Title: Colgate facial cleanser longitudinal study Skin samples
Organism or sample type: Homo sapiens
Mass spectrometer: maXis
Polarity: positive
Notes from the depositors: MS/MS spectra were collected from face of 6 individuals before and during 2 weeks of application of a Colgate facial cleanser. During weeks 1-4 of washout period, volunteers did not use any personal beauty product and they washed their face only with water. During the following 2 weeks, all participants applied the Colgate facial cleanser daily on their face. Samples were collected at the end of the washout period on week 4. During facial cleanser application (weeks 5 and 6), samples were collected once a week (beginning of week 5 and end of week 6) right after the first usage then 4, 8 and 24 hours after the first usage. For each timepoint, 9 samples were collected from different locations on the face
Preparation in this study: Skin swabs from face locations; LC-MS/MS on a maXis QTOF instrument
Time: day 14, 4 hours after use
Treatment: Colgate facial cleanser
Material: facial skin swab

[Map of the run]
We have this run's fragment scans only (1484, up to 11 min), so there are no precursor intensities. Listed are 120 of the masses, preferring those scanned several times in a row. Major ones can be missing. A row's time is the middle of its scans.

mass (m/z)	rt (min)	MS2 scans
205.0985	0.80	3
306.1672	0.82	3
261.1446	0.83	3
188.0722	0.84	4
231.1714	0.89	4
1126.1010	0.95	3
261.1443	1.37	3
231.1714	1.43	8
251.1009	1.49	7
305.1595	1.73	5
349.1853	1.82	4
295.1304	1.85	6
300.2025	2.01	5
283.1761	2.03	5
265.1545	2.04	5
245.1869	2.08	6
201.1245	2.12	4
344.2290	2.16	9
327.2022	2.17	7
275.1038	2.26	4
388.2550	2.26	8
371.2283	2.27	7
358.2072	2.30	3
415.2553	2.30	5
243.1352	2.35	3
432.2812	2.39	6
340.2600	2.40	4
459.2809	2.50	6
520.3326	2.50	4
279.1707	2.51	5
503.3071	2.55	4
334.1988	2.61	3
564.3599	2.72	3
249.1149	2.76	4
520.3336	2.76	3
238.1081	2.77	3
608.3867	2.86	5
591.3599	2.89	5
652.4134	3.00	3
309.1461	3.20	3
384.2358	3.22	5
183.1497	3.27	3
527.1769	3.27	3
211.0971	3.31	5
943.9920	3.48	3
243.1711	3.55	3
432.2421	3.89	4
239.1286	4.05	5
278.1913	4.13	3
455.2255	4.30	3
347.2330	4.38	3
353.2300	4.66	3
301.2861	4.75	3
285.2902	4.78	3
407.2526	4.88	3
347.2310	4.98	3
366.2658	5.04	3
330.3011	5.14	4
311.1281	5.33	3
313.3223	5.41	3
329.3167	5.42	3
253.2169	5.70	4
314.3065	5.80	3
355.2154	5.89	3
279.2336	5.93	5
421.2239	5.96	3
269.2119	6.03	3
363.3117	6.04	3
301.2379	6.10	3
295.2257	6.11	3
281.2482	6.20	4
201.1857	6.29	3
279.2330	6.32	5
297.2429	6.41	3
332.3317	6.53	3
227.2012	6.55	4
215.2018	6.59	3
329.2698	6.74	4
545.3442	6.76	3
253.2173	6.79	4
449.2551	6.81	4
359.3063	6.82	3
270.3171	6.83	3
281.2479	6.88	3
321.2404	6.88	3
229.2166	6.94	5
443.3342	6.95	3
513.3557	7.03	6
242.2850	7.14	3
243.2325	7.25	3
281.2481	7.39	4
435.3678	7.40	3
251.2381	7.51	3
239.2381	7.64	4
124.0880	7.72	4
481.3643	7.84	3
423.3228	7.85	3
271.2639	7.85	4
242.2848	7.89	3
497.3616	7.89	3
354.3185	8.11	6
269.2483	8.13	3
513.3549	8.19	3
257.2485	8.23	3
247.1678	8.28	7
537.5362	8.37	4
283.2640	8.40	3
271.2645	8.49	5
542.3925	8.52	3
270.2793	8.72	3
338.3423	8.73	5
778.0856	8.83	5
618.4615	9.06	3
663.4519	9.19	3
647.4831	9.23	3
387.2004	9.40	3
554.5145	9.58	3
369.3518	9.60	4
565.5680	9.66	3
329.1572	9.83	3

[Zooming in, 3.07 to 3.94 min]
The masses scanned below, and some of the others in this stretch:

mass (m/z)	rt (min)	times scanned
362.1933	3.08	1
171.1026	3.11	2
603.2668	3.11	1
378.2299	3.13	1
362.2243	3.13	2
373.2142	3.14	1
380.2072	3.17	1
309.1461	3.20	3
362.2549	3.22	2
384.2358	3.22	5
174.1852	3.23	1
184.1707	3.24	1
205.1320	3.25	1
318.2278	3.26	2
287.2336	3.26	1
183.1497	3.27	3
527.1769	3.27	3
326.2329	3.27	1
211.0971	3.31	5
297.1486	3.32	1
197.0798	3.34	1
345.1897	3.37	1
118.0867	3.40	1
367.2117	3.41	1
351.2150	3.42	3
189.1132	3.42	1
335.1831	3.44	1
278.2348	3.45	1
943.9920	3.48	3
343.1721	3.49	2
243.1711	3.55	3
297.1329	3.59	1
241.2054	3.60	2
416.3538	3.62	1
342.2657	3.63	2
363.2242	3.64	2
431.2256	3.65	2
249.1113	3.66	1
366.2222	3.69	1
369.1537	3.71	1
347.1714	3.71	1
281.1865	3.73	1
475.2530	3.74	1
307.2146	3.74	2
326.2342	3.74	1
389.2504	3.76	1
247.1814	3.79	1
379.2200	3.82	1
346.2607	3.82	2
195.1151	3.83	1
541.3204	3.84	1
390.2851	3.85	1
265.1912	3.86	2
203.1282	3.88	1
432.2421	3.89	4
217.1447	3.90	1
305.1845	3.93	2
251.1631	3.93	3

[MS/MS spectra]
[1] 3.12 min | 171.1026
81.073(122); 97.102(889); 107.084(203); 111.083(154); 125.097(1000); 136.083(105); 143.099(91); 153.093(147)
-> The ion is C9H15O3+. Estimated probability 0.98.
Annotated peaks:
97.102: C7H13+ (C2H2O3 lost)
107.084: C8H11+ (CH2O2 + H2O lost)
125.097: C8H13O+ (CH2O2 lost)

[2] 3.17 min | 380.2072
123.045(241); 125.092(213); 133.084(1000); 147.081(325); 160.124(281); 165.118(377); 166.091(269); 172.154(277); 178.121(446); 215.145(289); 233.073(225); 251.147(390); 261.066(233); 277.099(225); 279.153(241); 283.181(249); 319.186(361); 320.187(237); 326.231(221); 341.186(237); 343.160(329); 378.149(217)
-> Ion formula probably C20H30NO6+. A better scan would help confirm this. Some main peaks are unassigned, so the spectrum may be mixed.

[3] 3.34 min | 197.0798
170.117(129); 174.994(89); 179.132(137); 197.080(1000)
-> Ion formula probably C8H14NaO4+. A better scan would help confirm this.

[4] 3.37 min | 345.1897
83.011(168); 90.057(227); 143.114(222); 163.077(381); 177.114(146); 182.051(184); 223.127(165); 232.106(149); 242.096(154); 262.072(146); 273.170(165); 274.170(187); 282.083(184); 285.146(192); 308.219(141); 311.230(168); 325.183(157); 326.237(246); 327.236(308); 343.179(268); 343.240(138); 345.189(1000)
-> Losses from the precursor: HF to 325.183.

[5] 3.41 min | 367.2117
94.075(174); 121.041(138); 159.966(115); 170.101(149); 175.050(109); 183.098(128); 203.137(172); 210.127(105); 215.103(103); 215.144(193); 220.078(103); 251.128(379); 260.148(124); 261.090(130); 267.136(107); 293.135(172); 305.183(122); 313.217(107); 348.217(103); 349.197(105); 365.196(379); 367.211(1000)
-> Ion formula probably C18H32NaO6+. A better scan would help confirm this.

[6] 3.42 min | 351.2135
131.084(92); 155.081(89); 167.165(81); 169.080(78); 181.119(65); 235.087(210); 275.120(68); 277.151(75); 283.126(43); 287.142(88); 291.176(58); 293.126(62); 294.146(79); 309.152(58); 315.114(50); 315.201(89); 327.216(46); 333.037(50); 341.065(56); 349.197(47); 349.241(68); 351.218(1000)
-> Ion formula probably C20H31O5+. A better scan would help confirm this.

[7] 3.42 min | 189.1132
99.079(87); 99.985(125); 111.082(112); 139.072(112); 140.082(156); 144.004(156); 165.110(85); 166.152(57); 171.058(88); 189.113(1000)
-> Ion formula probably C9H17O4+. A better scan would help confirm this.

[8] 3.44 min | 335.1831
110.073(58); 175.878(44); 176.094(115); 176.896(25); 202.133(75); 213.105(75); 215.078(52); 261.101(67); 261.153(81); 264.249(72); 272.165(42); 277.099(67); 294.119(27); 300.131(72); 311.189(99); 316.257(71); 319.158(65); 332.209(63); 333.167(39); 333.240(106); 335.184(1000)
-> Ion formula probably C19H27O5+. A better scan would help confirm this.

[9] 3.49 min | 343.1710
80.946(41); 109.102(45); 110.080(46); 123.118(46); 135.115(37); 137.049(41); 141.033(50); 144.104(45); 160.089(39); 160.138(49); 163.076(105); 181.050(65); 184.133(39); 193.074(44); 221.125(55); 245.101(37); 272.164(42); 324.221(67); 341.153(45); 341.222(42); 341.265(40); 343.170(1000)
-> By mass alone: 123.118 C9H15+, 109.102 C8H13+.

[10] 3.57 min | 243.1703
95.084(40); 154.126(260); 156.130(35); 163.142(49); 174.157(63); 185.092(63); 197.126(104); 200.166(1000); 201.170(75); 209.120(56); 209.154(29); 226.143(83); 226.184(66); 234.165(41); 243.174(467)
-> Ion formula probably C12H23N2O3+. A better scan would help confirm this.

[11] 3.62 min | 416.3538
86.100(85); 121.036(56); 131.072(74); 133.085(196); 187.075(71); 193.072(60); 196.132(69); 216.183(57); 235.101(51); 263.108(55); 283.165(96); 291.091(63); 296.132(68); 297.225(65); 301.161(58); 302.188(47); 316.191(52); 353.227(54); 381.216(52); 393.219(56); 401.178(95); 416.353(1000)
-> Ion formula probably C27H46NO2+. A better scan would help confirm this.

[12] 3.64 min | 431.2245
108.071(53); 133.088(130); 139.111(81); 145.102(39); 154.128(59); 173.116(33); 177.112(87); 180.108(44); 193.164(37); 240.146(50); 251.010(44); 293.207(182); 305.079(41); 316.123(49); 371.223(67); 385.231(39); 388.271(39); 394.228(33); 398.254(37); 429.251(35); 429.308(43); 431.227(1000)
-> Ion formula probably C19H36NaO9+. Another ion of the same compound would help confirm this.

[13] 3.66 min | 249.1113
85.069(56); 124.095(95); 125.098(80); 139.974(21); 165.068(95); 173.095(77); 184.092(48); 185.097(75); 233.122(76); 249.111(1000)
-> Ion formula probably C12H18NaO4+. A better scan would help confirm this.

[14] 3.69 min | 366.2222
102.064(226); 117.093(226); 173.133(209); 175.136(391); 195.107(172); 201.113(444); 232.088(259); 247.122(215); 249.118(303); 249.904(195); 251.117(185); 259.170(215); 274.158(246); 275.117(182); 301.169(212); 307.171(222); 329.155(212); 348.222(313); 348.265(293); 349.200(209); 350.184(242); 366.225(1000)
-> By mass alone: 173.133 C13H17+.

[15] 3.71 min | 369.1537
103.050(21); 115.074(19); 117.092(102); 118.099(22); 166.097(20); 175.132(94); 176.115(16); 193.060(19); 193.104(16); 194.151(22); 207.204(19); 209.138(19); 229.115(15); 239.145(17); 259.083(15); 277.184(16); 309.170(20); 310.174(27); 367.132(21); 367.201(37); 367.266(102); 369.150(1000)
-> Ion formula probably C16H26NaO8+. Another ion of the same compound would help confirm this.

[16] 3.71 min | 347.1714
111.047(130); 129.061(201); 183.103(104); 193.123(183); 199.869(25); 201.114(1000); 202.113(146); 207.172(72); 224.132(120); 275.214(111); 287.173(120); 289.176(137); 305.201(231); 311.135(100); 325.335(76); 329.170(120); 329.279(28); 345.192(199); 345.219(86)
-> Ion formula probably C16H27O8+. A better scan would help confirm this. Some main peaks are unassigned, so the spectrum may be mixed.

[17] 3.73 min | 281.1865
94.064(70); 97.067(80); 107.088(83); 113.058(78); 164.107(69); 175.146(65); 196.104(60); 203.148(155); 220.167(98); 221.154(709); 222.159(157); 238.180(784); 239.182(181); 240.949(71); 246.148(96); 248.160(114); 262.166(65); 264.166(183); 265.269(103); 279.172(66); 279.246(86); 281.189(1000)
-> Losses from the precursor: H2O + NH3 to 246.148, HNCO to 238.180. Formula candidates: C15H25N2O3+ 0.13.

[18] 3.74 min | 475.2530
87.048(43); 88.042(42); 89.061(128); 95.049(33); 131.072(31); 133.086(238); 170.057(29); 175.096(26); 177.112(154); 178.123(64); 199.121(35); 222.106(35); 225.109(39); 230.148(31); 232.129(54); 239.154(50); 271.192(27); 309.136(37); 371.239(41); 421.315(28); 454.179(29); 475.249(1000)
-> Ion formula probably C21H40NaO10+. Another ion of the same compound would help confirm this. Estimated probability 0.68.
Annotated peaks:
95.049: C6H7O+
133.086: C6H13O3+
175.096: C8H15O4+
177.112: C8H17O4+
225.109: C10H18NaO4+
271.192: C15H27O4+
371.239: C18H36NaO6+
475.249: C21H40NaO10+ precursor

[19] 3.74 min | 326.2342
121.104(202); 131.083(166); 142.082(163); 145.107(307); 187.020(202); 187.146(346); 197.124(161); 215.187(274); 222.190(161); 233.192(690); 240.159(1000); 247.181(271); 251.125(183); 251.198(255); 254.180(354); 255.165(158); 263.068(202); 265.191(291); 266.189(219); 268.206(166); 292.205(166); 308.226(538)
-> Ion formula probably C18H32NO4+. A better scan would help confirm this. Some main peaks are unassigned, so the spectrum may be mixed.

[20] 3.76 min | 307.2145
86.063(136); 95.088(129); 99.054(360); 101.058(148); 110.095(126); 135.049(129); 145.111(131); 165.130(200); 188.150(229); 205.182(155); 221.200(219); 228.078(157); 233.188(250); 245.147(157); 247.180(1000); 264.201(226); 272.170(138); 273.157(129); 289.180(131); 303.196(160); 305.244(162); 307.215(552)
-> Ion formula probably C21H27N2+. Another ion of the same compound would help confirm this. Some main peaks are unassigned, so the spectrum may be mixed.

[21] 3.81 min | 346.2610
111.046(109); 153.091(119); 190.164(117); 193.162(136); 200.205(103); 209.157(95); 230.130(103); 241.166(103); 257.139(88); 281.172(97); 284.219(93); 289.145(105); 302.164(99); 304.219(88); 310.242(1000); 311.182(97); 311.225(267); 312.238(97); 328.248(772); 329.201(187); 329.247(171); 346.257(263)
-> The ion is C18H36NO5+. A better scan would help confirm this.

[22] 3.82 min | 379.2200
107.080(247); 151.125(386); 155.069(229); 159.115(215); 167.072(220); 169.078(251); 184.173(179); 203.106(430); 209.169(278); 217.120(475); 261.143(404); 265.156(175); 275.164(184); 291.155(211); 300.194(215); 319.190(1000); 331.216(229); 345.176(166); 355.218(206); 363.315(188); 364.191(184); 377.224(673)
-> Losses from the precursor: CH4S to 331.216.

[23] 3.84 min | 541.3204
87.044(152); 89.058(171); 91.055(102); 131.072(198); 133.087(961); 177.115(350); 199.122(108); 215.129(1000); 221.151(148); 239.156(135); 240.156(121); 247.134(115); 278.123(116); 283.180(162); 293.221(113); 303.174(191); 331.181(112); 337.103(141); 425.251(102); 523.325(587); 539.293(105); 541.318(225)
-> Ion formula probably C25H49O12+. A better scan would help confirm this.

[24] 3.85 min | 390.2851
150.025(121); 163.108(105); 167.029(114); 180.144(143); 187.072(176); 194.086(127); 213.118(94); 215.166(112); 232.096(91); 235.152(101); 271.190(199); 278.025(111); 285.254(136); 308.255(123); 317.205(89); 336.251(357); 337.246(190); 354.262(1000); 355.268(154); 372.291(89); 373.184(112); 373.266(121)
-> Ion formula probably C20H40NO6+. Estimated probability 0.57.
Ranked candidates for C20H39NO6 [M+H]+:
0.18 sphingofungin B, CCCCCCC(O)CCCCCCC=CC(O)C(O)C(O)C(N)C(=O)O
0.82 none of these
Annotated peaks:
235.152: C11H23O5+
271.190: C15H27O4+
336.251: C20H34NO3+ (3 H2O lost)
354.262: C20H36NO4+ (2 H2O lost)

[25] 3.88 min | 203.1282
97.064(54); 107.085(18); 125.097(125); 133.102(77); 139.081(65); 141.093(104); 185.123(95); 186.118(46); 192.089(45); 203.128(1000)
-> The ion is C10H19O4+. A better scan would help confirm this.

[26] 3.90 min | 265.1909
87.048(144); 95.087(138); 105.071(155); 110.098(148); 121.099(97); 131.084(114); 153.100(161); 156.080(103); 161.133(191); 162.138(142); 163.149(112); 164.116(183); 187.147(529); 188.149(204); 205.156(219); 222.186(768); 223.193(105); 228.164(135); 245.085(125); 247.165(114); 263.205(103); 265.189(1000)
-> Ion formula probably C15H25N2O2+.

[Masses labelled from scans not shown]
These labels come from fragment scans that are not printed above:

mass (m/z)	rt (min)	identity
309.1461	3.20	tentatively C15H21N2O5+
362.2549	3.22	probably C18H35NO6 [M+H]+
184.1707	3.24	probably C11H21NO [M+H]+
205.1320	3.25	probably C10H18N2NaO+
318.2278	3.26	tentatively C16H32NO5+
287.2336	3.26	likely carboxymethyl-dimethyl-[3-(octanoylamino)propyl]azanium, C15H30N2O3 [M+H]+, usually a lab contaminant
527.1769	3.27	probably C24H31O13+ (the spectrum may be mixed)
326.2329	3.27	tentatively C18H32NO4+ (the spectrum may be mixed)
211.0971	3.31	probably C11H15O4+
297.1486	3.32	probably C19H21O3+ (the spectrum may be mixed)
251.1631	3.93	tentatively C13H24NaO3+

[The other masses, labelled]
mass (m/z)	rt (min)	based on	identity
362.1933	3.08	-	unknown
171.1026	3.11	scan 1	C9H15O3+
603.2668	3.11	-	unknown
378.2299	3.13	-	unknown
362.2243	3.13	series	probably a PEG-type polymer or detergent, one of a series 44.026 Da apart in neutral mass
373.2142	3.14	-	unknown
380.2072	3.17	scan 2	tentatively C20H30NO6+ (the spectrum may be mixed)
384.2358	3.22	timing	probably [M+Na]+ of the molecule that gives 362.2549 (C18H35NO6)
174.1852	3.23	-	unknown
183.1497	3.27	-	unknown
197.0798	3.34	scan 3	tentatively C8H14NaO4+
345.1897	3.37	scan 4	unknown
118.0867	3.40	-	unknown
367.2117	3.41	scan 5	tentatively C18H32NaO6+
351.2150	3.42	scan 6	tentatively C20H31O5+
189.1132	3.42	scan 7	tentatively C9H17O4+
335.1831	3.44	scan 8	tentatively C19H27O5+
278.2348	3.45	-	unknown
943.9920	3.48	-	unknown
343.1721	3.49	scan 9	unknown
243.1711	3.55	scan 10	tentatively C12H23N2O3+
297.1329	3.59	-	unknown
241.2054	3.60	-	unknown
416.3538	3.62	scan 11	tentatively C27H46NO2+
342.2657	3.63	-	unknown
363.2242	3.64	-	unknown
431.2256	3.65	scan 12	tentatively C19H36NaO9+
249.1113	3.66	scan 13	tentatively C12H18NaO4+
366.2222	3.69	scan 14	unknown
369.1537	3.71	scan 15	tentatively C16H26NaO8+
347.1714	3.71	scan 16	tentatively C16H27O8+ (the spectrum may be mixed)
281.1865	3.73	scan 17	unknown
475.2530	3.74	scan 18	tentatively C21H40NaO10+
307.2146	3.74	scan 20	tentatively C21H27N2+ (the spectrum may be mixed)
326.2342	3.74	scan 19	tentatively C18H32NO4+ (the spectrum may be mixed)
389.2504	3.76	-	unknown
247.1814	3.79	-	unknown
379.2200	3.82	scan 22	unknown
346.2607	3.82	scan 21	probably C18H36NO5+
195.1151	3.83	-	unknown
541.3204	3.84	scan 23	tentatively C25H49O12+
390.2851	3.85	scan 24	tentatively C20H40NO6+
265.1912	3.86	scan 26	tentatively C15H25N2O2+
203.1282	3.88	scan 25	probably C10H19O4+
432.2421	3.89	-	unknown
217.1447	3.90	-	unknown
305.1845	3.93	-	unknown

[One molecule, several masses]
- At 3.22 min, 2 masses probably come from one molecule, C18H35NO6: 362.2549 [M+H]+ and 384.2358 [M+Na]+.